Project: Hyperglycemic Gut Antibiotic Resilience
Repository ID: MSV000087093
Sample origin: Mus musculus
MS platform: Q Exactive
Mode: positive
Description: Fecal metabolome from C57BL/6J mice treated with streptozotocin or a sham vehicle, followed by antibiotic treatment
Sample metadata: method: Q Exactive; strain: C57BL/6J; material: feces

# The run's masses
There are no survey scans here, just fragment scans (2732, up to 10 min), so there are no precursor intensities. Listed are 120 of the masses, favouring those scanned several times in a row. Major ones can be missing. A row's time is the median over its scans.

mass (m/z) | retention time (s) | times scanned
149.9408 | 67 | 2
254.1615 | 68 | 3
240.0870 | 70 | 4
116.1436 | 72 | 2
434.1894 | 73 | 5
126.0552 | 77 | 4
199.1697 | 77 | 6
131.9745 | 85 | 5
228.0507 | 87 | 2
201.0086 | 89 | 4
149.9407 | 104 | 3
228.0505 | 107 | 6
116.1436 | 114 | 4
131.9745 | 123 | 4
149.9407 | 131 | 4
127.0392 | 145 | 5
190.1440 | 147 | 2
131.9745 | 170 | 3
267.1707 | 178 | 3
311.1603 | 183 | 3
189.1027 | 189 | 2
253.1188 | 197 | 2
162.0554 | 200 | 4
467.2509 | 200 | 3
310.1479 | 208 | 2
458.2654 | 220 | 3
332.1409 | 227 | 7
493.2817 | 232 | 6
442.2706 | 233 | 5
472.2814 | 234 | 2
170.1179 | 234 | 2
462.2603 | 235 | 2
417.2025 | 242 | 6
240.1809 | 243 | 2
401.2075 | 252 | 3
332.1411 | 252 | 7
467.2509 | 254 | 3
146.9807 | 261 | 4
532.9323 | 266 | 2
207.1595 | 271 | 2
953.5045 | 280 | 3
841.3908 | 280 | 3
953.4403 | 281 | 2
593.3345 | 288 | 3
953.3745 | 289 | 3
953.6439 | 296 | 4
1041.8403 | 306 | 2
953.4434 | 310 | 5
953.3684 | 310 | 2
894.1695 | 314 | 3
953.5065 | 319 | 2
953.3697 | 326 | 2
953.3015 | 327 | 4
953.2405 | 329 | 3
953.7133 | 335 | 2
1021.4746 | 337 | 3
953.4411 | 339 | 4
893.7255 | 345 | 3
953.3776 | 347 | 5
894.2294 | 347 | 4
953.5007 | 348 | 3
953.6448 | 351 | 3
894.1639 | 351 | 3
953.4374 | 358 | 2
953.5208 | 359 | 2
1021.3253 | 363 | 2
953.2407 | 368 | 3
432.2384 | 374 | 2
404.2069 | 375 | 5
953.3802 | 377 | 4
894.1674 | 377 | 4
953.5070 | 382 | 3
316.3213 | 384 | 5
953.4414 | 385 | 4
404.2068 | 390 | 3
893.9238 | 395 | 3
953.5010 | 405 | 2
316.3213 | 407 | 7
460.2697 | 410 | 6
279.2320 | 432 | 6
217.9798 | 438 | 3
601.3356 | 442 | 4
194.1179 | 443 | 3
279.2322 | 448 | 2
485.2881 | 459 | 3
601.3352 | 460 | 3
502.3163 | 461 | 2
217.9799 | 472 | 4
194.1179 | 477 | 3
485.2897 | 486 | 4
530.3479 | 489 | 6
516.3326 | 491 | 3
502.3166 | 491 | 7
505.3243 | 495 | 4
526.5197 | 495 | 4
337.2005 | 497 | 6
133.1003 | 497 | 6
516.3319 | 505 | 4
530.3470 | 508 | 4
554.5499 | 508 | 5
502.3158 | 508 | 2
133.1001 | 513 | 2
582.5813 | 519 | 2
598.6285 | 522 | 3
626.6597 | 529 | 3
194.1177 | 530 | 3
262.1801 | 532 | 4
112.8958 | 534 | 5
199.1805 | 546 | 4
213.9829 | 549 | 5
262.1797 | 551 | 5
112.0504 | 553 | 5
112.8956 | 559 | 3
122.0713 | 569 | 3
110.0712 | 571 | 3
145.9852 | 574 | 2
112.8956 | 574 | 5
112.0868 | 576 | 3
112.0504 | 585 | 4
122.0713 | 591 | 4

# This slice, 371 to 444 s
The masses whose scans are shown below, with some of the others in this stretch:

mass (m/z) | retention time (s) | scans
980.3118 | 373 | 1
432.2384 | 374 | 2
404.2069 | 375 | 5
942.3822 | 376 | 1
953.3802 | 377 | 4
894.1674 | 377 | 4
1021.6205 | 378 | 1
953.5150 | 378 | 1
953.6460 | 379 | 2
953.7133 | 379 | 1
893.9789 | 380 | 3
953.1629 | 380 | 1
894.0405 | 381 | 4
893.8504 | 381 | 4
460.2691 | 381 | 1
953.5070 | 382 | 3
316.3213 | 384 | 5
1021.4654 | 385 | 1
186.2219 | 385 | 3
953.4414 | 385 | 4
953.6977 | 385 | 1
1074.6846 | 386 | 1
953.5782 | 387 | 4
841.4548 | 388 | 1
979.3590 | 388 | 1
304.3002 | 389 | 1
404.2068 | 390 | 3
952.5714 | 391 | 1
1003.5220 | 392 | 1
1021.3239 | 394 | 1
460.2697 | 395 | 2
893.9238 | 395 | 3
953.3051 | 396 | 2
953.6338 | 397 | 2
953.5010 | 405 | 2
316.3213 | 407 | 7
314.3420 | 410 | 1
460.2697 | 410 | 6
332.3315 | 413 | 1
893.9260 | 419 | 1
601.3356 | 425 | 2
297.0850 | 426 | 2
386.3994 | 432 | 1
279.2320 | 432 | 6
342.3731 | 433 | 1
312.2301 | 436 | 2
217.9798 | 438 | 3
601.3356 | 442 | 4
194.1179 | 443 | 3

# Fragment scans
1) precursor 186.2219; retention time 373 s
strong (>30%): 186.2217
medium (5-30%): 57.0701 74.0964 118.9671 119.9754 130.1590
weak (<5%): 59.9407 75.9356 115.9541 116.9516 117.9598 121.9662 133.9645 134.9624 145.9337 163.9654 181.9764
Composition C12H28N+; not identified further.

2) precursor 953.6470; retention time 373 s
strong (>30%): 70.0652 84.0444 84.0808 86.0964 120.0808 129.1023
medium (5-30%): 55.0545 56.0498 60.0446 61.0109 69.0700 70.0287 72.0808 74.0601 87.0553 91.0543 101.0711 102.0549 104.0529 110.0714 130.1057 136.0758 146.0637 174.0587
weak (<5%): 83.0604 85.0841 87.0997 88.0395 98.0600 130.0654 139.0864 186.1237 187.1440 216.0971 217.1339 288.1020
By mass alone: 110.0714 C5H8N3+, 102.0549 C4H8NO2+, 101.0711 C4H9N2O+, 91.0543 C7H7+, 87.0553 C3H7N2O+, 86.0964 C5H12N+, 84.0808 C5H10N+, 84.0444 C4H6NO+, 74.0601 C3H8NO+, 72.0808 C4H10N+, 70.0652 C4H8N+, 70.0287 C3H4NO+, 69.0700 C5H9+, 60.0446 C2H6NO+, 56.0498 C3H6N+, 55.0545 C4H7+. No confident formula. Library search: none.

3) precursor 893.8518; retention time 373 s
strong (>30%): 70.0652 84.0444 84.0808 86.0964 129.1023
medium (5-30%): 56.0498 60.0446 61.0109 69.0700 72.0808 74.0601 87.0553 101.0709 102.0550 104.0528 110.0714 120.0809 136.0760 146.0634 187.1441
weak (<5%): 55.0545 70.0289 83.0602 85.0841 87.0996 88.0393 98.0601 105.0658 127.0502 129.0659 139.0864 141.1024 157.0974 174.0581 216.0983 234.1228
By mass alone: 110.0714 C5H8N3+, 102.0550 C4H8NO2+, 101.0709 C4H9N2O+, 87.0553 C3H7N2O+, 86.0964 C5H12N+, 84.0808 C5H10N+, 84.0444 C4H6NO+, 74.0601 C3H8NO+, 72.0808 C4H10N+, 70.0652 C4H8N+, 69.0700 C5H9+, 60.0446 C2H6NO+, 56.0498 C3H6N+. No confident formula. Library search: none.

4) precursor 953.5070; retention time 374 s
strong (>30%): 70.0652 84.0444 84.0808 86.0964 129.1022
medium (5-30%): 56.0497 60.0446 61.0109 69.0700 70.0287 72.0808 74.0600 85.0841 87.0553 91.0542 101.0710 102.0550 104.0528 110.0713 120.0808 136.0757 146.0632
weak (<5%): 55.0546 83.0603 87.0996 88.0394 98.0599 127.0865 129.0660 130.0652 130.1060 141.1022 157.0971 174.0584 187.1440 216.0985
By mass alone: 110.0713 C5H8N3+, 102.0550 C4H8NO2+, 101.0710 C4H9N2O+, 91.0542 C7H7+, 87.0553 C3H7N2O+, 86.0964 C5H12N+, 84.0808 C5H10N+, 84.0444 C4H6NO+, 74.0600 C3H8NO+, 72.0808 C4H10N+, 70.0652 C4H8N+, 70.0287 C3H4NO+, 69.0700 C5H9+, 60.0446 C2H6NO+, 56.0497 C3H6N+. No confident formula. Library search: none.

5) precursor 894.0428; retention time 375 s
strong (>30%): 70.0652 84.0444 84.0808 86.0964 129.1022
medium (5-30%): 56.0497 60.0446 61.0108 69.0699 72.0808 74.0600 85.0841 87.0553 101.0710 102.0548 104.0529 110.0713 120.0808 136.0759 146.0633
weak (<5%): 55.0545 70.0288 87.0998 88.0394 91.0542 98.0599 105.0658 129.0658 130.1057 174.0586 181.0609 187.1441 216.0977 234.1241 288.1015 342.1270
By mass alone: 110.0713 C5H8N3+, 102.0548 C4H8NO2+, 101.0710 C4H9N2O+, 87.0553 C3H7N2O+, 86.0964 C5H12N+, 84.0808 C5H10N+, 84.0444 C4H6NO+, 74.0600 C3H8NO+, 72.0808 C4H10N+, 70.0652 C4H8N+, 69.0699 C5H9+, 60.0446 C2H6NO+, 56.0497 C3H6N+. No confident formula. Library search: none.

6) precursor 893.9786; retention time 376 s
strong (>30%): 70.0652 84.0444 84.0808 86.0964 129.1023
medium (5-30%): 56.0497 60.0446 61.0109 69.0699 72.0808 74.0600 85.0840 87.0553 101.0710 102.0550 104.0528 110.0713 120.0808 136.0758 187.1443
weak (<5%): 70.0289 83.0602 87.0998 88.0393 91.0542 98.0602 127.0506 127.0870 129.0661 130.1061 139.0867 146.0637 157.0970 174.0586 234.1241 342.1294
By mass alone: 110.0713 C5H8N3+, 102.0550 C4H8NO2+, 101.0710 C4H9N2O+, 87.0553 C3H7N2O+, 86.0964 C5H12N+, 84.0808 C5H10N+, 84.0444 C4H6NO+, 74.0600 C3H8NO+, 72.0808 C4H10N+, 70.0652 C4H8N+, 69.0699 C5H9+, 60.0446 C2H6NO+, 56.0497 C3H6N+. No confident formula. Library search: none.

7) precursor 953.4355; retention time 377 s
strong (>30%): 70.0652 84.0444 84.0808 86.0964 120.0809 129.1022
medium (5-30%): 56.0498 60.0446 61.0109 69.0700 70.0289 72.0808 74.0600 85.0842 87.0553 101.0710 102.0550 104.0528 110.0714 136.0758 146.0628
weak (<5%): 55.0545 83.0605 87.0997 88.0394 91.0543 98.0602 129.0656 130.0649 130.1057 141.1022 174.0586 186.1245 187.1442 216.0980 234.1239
By mass alone: 102.0550 C4H8NO2+, 101.0710 C4H9N2O+, 87.0553 C3H7N2O+, 86.0964 C5H12N+, 84.0808 C5H10N+, 84.0444 C4H6NO+, 74.0600 C3H8NO+, 72.0808 C4H10N+, 70.0652 C4H8N+, 70.0289 C3H4NO+, 69.0700 C5H9+, 60.0446 C2H6NO+, 56.0498 C3H6N+. No confident formula. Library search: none.

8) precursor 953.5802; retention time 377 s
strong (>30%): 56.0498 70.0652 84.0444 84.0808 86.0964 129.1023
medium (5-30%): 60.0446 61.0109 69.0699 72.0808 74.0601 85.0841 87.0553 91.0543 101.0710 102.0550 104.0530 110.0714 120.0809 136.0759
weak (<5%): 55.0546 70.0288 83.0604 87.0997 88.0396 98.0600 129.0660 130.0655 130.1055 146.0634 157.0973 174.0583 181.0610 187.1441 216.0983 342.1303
By mass alone: 110.0714 C5H8N3+, 102.0550 C4H8NO2+, 101.0710 C4H9N2O+, 91.0543 C7H7+, 87.0553 C3H7N2O+, 86.0964 C5H12N+, 84.0808 C5H10N+, 84.0444 C4H6NO+, 74.0601 C3H8NO+, 72.0808 C4H10N+, 70.0652 C4H8N+, 69.0699 C5H9+, 60.0446 C2H6NO+, 56.0498 C3H6N+. No confident formula. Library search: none.

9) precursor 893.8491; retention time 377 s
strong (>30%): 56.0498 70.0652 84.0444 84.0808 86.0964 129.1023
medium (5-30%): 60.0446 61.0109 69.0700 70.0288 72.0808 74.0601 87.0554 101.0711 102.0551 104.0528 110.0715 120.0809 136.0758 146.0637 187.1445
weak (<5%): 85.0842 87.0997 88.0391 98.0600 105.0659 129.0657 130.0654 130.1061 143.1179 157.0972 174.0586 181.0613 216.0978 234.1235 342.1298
By mass alone: 102.0551 C4H8NO2+, 101.0711 C4H9N2O+, 87.0554 C3H7N2O+, 86.0964 C5H12N+, 84.0808 C5H10N+, 84.0444 C4H6NO+, 74.0601 C3H8NO+, 72.0808 C4H10N+, 70.0652 C4H8N+, 70.0288 C3H4NO+, 69.0700 C5H9+, 60.0446 C2H6NO+, 56.0498 C3H6N+. No confident formula. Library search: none.

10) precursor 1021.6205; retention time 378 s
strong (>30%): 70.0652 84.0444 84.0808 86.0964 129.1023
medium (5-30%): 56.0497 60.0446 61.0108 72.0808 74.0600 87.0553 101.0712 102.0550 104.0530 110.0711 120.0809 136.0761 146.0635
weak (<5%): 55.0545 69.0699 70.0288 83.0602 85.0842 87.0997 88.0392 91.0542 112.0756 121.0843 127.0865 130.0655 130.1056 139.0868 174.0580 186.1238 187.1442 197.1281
By mass alone: 110.0711 C5H8N3+, 102.0550 C4H8NO2+, 101.0712 C4H9N2O+, 87.0553 C3H7N2O+, 86.0964 C5H12N+, 84.0808 C5H10N+, 84.0444 C4H6NO+, 74.0600 C3H8NO+, 72.0808 C4H10N+, 70.0652 C4H8N+, 60.0446 C2H6NO+, 56.0497 C3H6N+. No confident formula. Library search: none.

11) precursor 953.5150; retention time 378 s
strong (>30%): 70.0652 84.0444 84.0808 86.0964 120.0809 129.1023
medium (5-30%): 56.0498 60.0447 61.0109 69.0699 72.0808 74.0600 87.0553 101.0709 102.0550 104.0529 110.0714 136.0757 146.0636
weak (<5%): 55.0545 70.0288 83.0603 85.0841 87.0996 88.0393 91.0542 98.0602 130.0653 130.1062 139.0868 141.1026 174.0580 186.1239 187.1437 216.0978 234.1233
By mass alone: 102.0550 C4H8NO2+, 101.0709 C4H9N2O+, 87.0553 C3H7N2O+, 86.0964 C5H12N+, 84.0808 C5H10N+, 84.0444 C4H6NO+, 74.0600 C3H8NO+, 72.0808 C4H10N+, 70.0652 C4H8N+, 69.0699 C5H9+, 60.0447 C2H6NO+, 56.0498 C3H6N+. No confident formula. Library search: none.

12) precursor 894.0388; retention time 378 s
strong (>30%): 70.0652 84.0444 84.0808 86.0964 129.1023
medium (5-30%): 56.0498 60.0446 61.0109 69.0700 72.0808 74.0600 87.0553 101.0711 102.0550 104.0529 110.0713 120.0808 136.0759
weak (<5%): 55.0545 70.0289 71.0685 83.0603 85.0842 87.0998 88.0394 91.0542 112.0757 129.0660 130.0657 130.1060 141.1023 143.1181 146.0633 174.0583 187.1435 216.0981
By mass alone: 110.0713 C5H8N3+, 102.0550 C4H8NO2+, 101.0711 C4H9N2O+, 87.0553 C3H7N2O+, 86.0964 C5H12N+, 84.0808 C5H10N+, 84.0444 C4H6NO+, 74.0600 C3H8NO+, 72.0808 C4H10N+, 70.0652 C4H8N+, 69.0700 C5H9+, 60.0446 C2H6NO+, 56.0498 C3H6N+. No confident formula. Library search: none.

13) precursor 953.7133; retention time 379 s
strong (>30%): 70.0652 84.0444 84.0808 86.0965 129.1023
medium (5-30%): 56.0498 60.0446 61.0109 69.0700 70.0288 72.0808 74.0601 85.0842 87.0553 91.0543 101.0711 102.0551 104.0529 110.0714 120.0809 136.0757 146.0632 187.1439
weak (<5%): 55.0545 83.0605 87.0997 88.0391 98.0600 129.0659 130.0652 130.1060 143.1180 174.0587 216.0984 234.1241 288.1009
By mass alone: 102.0551 C4H8NO2+, 101.0711 C4H9N2O+, 91.0543 C7H7+, 87.0553 C3H7N2O+, 86.0965 C5H12N+, 84.0808 C5H10N+, 84.0444 C4H6NO+, 74.0601 C3H8NO+, 72.0808 C4H10N+, 70.0652 C4H8N+, 70.0288 C3H4NO+, 69.0700 C5H9+, 60.0446 C2H6NO+, 56.0498 C3H6N+. No confident formula. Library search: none.

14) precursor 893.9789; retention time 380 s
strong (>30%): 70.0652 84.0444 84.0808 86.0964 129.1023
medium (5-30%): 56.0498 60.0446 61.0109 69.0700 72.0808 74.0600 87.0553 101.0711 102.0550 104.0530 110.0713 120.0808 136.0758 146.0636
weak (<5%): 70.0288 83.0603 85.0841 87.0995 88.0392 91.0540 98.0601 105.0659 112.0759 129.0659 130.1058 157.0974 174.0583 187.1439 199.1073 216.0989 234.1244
By mass alone: 110.0713 C5H8N3+, 102.0550 C4H8NO2+, 101.0711 C4H9N2O+, 87.0553 C3H7N2O+, 86.0964 C5H12N+, 84.0808 C5H10N+, 84.0444 C4H6NO+, 74.0600 C3H8NO+, 72.0808 C4H10N+, 70.0652 C4H8N+, 69.0700 C5H9+, 60.0446 C2H6NO+, 56.0498 C3H6N+. No confident formula. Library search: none.

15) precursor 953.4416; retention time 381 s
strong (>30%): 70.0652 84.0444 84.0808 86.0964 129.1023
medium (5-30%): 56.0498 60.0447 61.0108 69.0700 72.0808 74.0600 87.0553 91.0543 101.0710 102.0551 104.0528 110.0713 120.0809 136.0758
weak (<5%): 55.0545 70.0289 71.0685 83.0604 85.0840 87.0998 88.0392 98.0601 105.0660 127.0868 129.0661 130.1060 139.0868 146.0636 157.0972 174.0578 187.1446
By mass alone: 110.0713 C5H8N3+, 102.0551 C4H8NO2+, 101.0710 C4H9N2O+, 91.0543 C7H7+, 87.0553 C3H7N2O+, 86.0964 C5H12N+, 84.0808 C5H10N+, 84.0444 C4H6NO+, 74.0600 C3H8NO+, 72.0808 C4H10N+, 70.0652 C4H8N+, 69.0700 C5H9+, 60.0447 C2H6NO+, 56.0498 C3H6N+. No confident formula. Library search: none.

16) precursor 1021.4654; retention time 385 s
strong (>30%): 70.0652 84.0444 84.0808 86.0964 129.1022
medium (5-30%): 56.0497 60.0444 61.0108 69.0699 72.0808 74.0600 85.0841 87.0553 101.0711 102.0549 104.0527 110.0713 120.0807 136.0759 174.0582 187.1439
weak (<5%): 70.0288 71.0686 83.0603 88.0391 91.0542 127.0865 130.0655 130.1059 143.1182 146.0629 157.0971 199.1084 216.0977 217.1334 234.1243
By mass alone: 110.0713 C5H8N3+, 102.0549 C4H8NO2+, 101.0711 C4H9N2O+, 87.0553 C3H7N2O+, 86.0964 C5H12N+, 84.0808 C5H10N+, 84.0444 C4H6NO+, 74.0600 C3H8NO+, 72.0808 C4H10N+, 70.0652 C4H8N+, 69.0699 C5H9+, 60.0444 C2H6NO+, 56.0497 C3H6N+. No confident formula. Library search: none.

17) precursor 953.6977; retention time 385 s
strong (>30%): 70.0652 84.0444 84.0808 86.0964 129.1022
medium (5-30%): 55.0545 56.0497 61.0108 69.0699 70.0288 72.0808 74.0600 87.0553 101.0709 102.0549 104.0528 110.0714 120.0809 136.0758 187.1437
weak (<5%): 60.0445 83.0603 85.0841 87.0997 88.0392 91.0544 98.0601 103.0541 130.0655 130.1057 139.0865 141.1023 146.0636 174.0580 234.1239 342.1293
By mass alone: 110.0714 C5H8N3+, 102.0549 C4H8NO2+, 101.0709 C4H9N2O+, 87.0553 C3H7N2O+, 86.0964 C5H12N+, 84.0808 C5H10N+, 84.0444 C4H6NO+, 74.0600 C3H8NO+, 72.0808 C4H10N+, 70.0652 C4H8N+, 70.0288 C3H4NO+, 69.0699 C5H9+, 56.0497 C3H6N+, 55.0545 C4H7+. No confident formula. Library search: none.

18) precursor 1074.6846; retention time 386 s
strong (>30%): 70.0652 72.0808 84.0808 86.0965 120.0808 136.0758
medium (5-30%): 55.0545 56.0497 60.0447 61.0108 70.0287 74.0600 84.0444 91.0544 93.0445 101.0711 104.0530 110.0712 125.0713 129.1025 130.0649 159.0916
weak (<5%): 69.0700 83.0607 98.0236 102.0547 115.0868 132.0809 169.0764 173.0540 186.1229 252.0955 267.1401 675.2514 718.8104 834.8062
By mass alone: 159.0916 C10H11N2+, 130.0649 C9H8N+, 125.0713 C6H9N2O+, 110.0712 C5H8N3+, 101.0711 C4H9N2O+, 93.0445 C5H5N2+, 91.0544 C7H7+, 86.0965 C5H12N+, 84.0808 C5H10N+, 84.0444 C4H6NO+, 74.0600 C3H8NO+, 72.0808 C4H10N+, 70.0652 C4H8N+, 70.0287 C3H4NO+, 60.0447 C2H6NO+, 56.0497 C3H6N+, 55.0545 C4H7+. No confident formula. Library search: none.

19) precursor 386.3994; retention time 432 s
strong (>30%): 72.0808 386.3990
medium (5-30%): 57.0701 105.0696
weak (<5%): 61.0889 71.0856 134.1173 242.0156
Best formula C24H51NO2 as [M+H]+; not identified further.
Peak formulas, by exact mass: 386.3990: precursor; 134.1173: C6H16NO2+; 72.0808: C4H10N+; 71.0856: C5H11+; 57.0701: C4H9+

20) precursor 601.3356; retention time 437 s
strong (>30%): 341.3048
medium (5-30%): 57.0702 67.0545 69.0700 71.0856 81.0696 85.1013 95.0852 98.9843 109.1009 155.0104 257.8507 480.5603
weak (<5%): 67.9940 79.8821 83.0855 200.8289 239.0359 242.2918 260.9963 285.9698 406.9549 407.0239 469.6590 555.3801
Lipid LPI 18:0 (C27H53O12P, [M+H]+); chains and positions are not fixed. Estimated probability 0.93.
Peak formulas, by exact mass: 341.3048: C21H41O3+; 155.0104: C3H8O5P+; 109.1009: C8H13+; 98.9843: H4O4P+; 95.0852: C7H11+; 85.1013: C6H13+; 83.0855: C6H11+; 81.0696: C6H9+; 71.0856: C5H11+; 69.0700: C5H9+; 67.0545: C5H7+; 57.0702: C4H9+

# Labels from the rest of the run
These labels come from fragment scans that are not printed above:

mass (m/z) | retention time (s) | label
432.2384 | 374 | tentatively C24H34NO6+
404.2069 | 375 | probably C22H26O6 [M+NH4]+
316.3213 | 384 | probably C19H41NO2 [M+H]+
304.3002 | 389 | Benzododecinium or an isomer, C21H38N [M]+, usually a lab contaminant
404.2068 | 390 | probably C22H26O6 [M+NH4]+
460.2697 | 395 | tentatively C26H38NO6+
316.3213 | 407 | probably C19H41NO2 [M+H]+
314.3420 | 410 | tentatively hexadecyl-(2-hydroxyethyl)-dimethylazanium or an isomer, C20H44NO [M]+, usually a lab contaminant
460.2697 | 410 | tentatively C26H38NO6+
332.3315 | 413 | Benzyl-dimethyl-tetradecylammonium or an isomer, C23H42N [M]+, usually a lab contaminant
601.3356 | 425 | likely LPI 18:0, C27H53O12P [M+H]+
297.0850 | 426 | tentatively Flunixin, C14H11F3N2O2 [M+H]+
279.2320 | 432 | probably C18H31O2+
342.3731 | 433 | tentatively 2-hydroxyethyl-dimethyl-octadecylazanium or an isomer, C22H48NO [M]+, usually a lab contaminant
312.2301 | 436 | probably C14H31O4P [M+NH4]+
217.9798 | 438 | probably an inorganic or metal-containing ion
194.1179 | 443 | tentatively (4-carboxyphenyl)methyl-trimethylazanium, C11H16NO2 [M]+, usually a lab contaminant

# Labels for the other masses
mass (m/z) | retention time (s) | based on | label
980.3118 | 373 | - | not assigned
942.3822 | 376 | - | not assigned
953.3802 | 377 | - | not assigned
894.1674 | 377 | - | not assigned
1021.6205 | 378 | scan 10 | not assigned
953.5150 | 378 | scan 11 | not assigned
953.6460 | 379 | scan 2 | not assigned
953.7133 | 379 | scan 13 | not assigned
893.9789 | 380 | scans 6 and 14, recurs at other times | not assigned (perhaps background, or a peak's tail)
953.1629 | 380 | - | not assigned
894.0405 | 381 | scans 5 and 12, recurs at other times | not assigned (perhaps background, or a peak's tail)
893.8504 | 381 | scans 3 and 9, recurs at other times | not assigned (perhaps background, or a peak's tail)
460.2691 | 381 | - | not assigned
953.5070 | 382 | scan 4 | not assigned
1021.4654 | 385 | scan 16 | not assigned
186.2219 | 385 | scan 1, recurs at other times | probably C12H28N+ (perhaps background, or a peak's tail)
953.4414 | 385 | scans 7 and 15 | not assigned
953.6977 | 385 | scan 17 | not assigned
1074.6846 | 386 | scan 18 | not assigned
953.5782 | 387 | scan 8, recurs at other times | not assigned (perhaps background, or a peak's tail)
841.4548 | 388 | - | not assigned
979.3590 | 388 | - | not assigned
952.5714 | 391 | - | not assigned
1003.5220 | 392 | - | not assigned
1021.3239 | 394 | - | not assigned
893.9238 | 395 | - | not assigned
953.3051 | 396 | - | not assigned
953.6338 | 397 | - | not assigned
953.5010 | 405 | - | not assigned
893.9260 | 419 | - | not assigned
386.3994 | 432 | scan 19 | probably C24H51NO2 [M+H]+
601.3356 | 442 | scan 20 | LPI 18:0, C27H53O12P [M+H]+